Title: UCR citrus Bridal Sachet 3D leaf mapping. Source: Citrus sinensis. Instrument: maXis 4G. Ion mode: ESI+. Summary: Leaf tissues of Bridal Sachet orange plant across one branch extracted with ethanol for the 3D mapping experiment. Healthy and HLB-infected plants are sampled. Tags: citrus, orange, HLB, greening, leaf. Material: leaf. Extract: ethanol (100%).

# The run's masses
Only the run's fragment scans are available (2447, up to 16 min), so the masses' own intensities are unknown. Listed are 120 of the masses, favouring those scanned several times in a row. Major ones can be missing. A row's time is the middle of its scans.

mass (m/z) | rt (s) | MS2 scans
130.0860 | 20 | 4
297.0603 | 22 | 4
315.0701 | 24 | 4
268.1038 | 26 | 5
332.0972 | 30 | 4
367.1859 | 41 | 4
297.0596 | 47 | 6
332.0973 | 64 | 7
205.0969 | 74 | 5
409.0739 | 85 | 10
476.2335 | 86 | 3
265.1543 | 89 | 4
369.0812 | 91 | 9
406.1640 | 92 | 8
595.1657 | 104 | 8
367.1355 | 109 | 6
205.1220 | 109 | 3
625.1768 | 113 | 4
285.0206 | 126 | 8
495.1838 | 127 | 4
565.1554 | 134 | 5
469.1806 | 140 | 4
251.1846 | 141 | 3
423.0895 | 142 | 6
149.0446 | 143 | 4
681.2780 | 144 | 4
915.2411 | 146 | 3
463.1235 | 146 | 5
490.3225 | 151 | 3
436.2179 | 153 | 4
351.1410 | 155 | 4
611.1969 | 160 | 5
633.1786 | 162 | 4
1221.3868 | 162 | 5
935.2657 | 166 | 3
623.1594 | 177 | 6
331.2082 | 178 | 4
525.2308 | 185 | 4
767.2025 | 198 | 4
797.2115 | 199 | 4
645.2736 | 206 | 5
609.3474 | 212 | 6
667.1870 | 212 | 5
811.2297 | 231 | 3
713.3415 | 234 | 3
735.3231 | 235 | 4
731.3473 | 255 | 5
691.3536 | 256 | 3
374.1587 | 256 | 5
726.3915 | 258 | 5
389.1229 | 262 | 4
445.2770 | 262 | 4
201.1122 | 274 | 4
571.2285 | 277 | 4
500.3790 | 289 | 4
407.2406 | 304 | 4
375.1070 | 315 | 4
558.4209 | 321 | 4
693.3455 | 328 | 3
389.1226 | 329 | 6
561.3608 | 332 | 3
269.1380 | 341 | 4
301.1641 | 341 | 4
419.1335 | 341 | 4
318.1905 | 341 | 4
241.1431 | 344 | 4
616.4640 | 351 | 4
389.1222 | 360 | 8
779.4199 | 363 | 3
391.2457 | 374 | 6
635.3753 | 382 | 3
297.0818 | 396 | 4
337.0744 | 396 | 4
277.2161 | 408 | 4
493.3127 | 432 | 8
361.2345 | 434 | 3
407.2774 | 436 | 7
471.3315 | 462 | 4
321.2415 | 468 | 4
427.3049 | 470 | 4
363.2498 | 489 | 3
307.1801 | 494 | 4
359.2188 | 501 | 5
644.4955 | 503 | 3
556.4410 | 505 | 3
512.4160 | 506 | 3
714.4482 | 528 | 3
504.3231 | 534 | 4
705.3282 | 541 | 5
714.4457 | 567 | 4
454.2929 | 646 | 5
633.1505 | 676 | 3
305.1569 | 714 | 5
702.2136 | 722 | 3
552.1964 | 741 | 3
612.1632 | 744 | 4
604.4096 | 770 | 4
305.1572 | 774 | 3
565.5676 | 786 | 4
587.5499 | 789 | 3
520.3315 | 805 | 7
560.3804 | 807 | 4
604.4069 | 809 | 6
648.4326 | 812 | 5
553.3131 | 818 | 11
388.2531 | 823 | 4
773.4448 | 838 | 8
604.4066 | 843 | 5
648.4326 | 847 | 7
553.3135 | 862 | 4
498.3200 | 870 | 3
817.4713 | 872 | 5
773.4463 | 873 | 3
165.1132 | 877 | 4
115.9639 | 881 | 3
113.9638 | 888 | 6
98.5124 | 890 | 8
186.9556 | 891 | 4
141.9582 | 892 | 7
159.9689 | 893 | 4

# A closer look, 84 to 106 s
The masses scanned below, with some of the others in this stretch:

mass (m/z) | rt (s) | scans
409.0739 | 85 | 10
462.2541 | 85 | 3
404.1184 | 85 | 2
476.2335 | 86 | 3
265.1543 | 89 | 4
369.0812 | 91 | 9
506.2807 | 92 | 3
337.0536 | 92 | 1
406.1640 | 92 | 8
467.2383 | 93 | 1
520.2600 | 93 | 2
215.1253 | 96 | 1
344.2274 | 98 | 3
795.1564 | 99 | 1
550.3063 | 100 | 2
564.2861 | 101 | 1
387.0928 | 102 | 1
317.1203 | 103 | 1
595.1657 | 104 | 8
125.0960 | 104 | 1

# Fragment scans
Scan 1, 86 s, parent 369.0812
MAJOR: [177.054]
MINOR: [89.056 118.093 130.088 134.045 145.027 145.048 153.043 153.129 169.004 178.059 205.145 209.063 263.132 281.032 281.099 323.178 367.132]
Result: Ion formula probably C16H17O10+.
Peak assignments:
- m/z 145.027 C9H5O2+
- m/z 145.048 C6H9O4+
- m/z 177.054 C10H9O3+ loss of C6H8O7
- m/z 281.099 C14H17O6+ loss of C2O4

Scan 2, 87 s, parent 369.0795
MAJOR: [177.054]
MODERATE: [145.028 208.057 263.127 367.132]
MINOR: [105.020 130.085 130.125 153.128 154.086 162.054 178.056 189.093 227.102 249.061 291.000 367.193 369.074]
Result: Likely formula C16H16O10 ([M+H]+, ion C16H17O10+). This scan alone may not settle the call.
Peak assignments:
- m/z 145.028 C9H5O2+
- m/z 177.054 C10H9O3+ loss of C6H8O7
- m/z 249.061 C9H13O8+ loss of C7H4O2

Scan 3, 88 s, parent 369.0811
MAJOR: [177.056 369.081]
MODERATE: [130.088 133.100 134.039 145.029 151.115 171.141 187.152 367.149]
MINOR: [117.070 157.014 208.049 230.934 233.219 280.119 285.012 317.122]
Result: Ion formula probably C16H17O10+. This scan alone may not settle the call.

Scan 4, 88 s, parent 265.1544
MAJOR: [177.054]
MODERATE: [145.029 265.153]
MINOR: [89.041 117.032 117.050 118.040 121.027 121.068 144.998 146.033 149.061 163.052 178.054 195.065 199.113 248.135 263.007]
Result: Tentatively Feruloylputrescine, COc1cc(C=CC(=O)NCCCCN)ccc1O (C14H20N2O3, [M+H]+). Likely class: Cinnamic acids and derivatives.
Structure candidates for C14H20N2O3 [M+H]+, most likely first:
- 52% Feruloylputrescine, COc1cc(C=CC(=O)NCCCCN)ccc1O
- 14% COc1ccc(C=CC(=O)NCCCCN)cc1O
- 34% not listed
Peak assignments:
- m/z 117.032 C8H5O+ loss of C6H16N2O2
- m/z 145.029 C9H5O2+
- m/z 177.054 C10H9O3+ loss of C4H12N2
- m/z 265.153 precursor

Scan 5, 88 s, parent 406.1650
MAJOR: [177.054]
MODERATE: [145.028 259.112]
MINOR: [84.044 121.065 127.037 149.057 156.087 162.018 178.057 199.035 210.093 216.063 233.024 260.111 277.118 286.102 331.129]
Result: Composition C24H24NO5+; not identified further. This scan alone may not settle the call.
Peak assignments:
- m/z 84.044 C4H6NO+
- m/z 127.037 C6H7O3+
- m/z 145.028 C9H5O2+
- m/z 177.054 C10H9O3+
- m/z 259.112 C19H15O+ loss of C5H9NO4
- m/z 331.129 C22H19O3+ loss of C2H5NO2

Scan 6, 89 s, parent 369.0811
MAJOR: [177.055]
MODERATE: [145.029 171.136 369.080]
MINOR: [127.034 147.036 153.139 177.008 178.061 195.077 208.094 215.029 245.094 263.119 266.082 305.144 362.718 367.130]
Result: Likely formula C16H16O10 ([M+H]+, ion C16H17O10+). This scan alone may not settle the call.
Peak assignments:
- m/z 145.029 C9H5O2+
- m/z 177.055 C10H9O3+ loss of C6H8O7
- m/z 369.080 precursor

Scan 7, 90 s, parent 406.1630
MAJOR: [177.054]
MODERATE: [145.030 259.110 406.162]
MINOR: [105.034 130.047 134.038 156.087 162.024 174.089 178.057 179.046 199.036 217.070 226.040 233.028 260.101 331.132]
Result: Composition C24H24NO5+; not identified further. This scan alone may not settle the call.
Peak assignments:
- m/z 174.089 C11H12NO+
- m/z 177.054 C10H9O3+
- m/z 259.110 C19H15O+ loss of C5H9NO4
- m/z 331.132 C22H19O3+ loss of C2H5NO2
- m/z 406.162 precursor

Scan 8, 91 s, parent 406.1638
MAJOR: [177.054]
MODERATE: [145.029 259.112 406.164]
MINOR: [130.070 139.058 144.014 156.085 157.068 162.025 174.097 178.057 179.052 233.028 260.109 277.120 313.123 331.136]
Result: Composition C24H24NO5+; not identified further. This scan alone may not settle the call.
Peak assignments:
- m/z 145.029 C9H5O2+
- m/z 177.054 C10H9O3+
- m/z 259.112 C19H15O+ loss of C5H9NO4
- m/z 277.120 C19H17O2+ loss of C5H7NO3
- m/z 406.164 precursor

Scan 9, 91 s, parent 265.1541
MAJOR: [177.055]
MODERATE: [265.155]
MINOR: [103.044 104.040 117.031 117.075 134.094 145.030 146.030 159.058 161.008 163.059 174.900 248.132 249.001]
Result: Likely Feruloylputrescine, COc1cc(C=CC(=O)NCCCCN)ccc1O (C14H20N2O3, [M+H]+). Likely class: Cinnamic acids and derivatives. This scan alone may not settle the call.
Structure candidates for C14H20N2O3 [M+H]+, most likely first:
- 74% Feruloylputrescine, COc1cc(C=CC(=O)NCCCCN)ccc1O
- 26% not listed
Peak assignments:
- m/z 134.094 C9H12N+ loss of C5H9NO3
- m/z 177.055 C10H9O3+ feruloyl acylium
- m/z 265.155 precursor

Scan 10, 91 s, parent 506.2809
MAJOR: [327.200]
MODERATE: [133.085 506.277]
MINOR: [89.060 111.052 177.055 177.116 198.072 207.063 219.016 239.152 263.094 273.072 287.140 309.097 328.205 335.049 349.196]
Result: Likely formula C20H40O13 ([M+NH4]+, ion C20H44NO13+). Likely class: Organooxygen compounds.
Structure candidates for C20H40O13 [M+NH4]+, most likely first:
- 20% OCCOCCOCCOCCOCCOCCOCCOC1OC(CO)C(O)C(O)C1O (in silico)
- 80% not listed
Peak assignments:
- m/z 89.060 C4H9O2+
- m/z 133.085 C6H13O3+
- m/z 327.200 C14H31O8+ loss of C6H13NO5
- m/z 506.277 precursor

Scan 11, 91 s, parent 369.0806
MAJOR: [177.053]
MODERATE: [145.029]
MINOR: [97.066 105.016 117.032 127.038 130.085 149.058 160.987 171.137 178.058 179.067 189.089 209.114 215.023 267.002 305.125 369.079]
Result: Likely formula C16H16O10 ([M+H]+, ion C16H17O10+).
Peak assignments:
- m/z 117.032 C8H5O+
- m/z 127.038 C6H7O3+
- m/z 145.029 C9H5O2+
- m/z 149.058 C9H9O2+
- m/z 177.053 C10H9O3+ loss of C6H8O7
- m/z 189.089 C12H13O2+ loss of C4H4O8
- m/z 369.079 precursor

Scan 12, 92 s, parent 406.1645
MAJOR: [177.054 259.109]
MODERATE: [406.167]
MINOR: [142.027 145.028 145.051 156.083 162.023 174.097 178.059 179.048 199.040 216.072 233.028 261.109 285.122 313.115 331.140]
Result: Composition C24H24NO5+; not identified further. This scan alone may not settle the call.
Peak assignments:
- m/z 145.028 C9H5O2+
- m/z 177.054 C10H9O3+
- m/z 179.048 C13H7O+
- m/z 259.109 C19H15O+ loss of C5H9NO4
- m/z 261.109 C15H17O4+ loss of C9H7NO
- m/z 406.167 precursor

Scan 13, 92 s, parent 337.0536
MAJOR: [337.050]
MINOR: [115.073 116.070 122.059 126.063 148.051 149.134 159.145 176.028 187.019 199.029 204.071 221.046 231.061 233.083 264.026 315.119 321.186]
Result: Composition C13H14NaO9+; not identified further. This ion alone may not settle the call.

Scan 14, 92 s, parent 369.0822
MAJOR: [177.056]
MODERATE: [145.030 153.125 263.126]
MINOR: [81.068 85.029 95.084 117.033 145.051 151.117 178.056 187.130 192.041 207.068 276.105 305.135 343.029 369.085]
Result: Likely formula C16H16O10 ([M+H]+, ion C16H17O10+). This scan alone may not settle the call.
Peak assignments:
- m/z 81.068 C6H9+
- m/z 85.029 C4H5O2+
- m/z 95.084 C7H11+
- m/z 117.033 C8H5O+
- m/z 177.056 C10H9O3+ loss of C6H8O7

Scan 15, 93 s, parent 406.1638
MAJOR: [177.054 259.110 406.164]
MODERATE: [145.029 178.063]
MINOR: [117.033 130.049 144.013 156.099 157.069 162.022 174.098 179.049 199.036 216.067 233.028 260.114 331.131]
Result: Composition C24H24NO5+; not identified further. This scan alone may not settle the call.
Peak assignments:
- m/z 117.033 C8H5O+
- m/z 130.049 C5H8NO3+
- m/z 145.029 C9H5O2+
- m/z 177.054 C10H9O3+
- m/z 178.063 C13H8N+
- m/z 179.049 C13H7O+
- m/z 259.110 C19H15O+ loss of C5H9NO4
- m/z 331.131 C22H19O3+ loss of C2H5NO2
- m/z 406.164 precursor

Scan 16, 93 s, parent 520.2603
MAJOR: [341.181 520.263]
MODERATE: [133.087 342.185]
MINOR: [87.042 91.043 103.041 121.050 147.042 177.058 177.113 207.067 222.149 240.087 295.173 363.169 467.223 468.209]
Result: Ion formula probably C20H42NO14+. This scan alone may not settle the call.
Structure candidates for C20H38O14 [M+NH4]+, most likely first:
- 10% O=C(O)COCCOCCOCCOCCOCCOCCOC1OC(CO)C(O)C(O)C1O (in silico)
- 90% not listed
Peak assignments:
- m/z 121.050 C4H9O4+
- m/z 133.087 C6H13O3+
- m/z 147.042 C9H7O2+
- m/z 177.113 C8H17O4+
- m/z 222.149 C13H20NO2+
- m/z 240.087 C11H14NO5+
- m/z 295.173 C13H27O7+
- m/z 341.181 C14H29O9+ loss of C6H13NO5
- m/z 468.209 C19H34NO12+
- m/z 520.263 precursor

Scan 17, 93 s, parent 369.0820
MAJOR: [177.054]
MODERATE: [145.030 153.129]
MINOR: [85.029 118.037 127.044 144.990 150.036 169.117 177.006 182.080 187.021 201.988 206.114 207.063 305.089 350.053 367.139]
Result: Likely formula C16H16O10 ([M+H]+, ion C16H17O10+). This scan alone may not settle the call.
Peak assignments:
- m/z 85.029 C4H5O2+
- m/z 177.054 C10H9O3+ loss of C6H8O7
- m/z 207.063 C11H11O4+ loss of C5H6O6

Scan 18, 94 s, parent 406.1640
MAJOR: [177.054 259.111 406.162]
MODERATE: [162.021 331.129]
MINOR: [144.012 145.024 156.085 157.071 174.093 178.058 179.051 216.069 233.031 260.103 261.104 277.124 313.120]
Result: Composition C24H24NO5+; not identified further. This scan alone may not settle the call.
Peak assignments:
- m/z 177.054 C10H9O3+
- m/z 259.111 C19H15O+ loss of C5H9NO4
- m/z 277.124 C19H17O2+ loss of C5H7NO3
- m/z 313.120 C22H17O2+ loss of C2H7NO3
- m/z 331.129 C22H19O3+ loss of C2H5NO2
- m/z 406.162 precursor

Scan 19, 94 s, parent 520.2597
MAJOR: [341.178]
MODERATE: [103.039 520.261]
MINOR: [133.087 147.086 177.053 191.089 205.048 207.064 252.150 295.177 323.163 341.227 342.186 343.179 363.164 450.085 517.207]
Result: Ion formula probably C20H42NO14+. This scan alone may not settle the call.
Structure candidates for C20H38O14 [M+NH4]+, most likely first:
- 10% O=C(O)COCCOCCOCCOCCOCCOCCOC1OC(CO)C(O)C(O)C1O (in silico)
- 90% not listed
Peak assignments:
- m/z 103.039 C4H7O3+
- m/z 133.087 C6H13O3+
- m/z 177.053 C10H9O3+
- m/z 207.064 C11H11O4+
- m/z 341.178 C14H29O9+ loss of C6H13NO5
- m/z 520.261 precursor

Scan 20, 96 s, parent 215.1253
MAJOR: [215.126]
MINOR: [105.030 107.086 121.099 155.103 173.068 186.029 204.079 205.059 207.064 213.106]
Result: Composition C9H20NaO4+; not identified further. This ion alone may not settle the call.

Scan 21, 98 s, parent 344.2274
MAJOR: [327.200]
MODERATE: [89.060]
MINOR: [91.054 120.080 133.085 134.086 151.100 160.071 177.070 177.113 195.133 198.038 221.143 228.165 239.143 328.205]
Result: Likely heptaethylene glycol, OCCOCCOCCOCCOCCOCCOCCO (C14H30O8, [M+NH4]+). Likely class: Organooxygen compounds.
Structure candidates for C14H30O8 [M+NH4]+, most likely first:
- 84% heptaethylene glycol, OCCOCCOCCOCCOCCOCCOCCO
- 16% not listed
Peak assignments:
- m/z 89.060 C4H9O2+
- m/z 133.085 C6H13O3+
- m/z 177.113 C8H17O4+
- m/z 327.200 C14H31O8+ loss of NH3

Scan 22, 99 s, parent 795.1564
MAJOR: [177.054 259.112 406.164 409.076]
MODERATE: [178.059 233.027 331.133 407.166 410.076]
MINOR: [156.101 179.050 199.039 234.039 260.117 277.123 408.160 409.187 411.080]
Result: Tentatively O-Feruloylgalactaric acid, COc1cc(C=CC(=O)OC(C(=O)O)C(O)C(O)C(O)C(=O)O)ccc1O (C16H18O11, [2M+Na]+). This ion alone may not settle the call.
Peak assignments:
- m/z 177.054 C10H9O3+
- m/z 179.050 C13H7O+
- m/z 199.039 C12H7O3+
- m/z 409.187 C21H29O8+

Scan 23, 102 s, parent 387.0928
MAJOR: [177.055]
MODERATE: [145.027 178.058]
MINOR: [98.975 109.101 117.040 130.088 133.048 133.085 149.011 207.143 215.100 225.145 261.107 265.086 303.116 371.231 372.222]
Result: Appears at about the same time as scan 22, and together they fit one molecule, C16H18O11, as [2M+Na]+ there and [M+H]+ here. The ion is then C16H19O11+.
Structure candidates for C16H18O11 [M+H]+, most likely first:
- 26% O-Feruloylgalactaric acid, COc1cc(C=CC(=O)OC(C(=O)O)C(O)C(O)C(O)C(=O)O)ccc1O
- 74% not listed
Peak assignments:
- m/z 145.027 C9H5O2+
- m/z 177.055 C10H9O3+

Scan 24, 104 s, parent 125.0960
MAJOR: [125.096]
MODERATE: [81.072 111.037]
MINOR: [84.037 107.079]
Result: Ion formula probably C8H13O+. Possibly formed in the source.

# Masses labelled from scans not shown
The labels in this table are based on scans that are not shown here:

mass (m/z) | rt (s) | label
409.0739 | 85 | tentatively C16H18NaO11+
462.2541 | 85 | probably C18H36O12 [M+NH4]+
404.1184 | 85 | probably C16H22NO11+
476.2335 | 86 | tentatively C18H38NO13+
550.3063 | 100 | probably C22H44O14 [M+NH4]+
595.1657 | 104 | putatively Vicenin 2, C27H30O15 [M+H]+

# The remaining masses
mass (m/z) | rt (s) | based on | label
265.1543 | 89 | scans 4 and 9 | likely Feruloylputrescine, C14H20N2O3 [M+H]+
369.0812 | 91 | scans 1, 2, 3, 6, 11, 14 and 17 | probably C16H16O10 [M+H]+
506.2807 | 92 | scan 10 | probably C20H40O13 [M+NH4]+
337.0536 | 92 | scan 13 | probably C13H14NaO9+
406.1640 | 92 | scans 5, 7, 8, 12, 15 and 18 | probably C24H24NO5+
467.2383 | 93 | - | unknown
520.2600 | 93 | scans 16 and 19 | tentatively C20H42NO14+
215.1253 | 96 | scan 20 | probably C9H20NaO4+
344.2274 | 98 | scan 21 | likely heptaethylene glycol, C14H30O8 [M+NH4]+, usually a lab contaminant
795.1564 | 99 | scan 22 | tentatively O-Feruloylgalactaric acid, C16H18O11 [2M+Na]+
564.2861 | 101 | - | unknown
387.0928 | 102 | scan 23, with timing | probably [M+H]+ of the molecule that gives 795.1564 (tentatively O-Feruloylgalactaric acid)
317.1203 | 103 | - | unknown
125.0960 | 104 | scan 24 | tentatively C8H13O+

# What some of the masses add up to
- At 99 s, 2 masses probably come from one molecule, tentatively O-Feruloylgalactaric acid (C16H18O11): 795.1564 [2M+Na]+ and 387.0928 [M+H]+.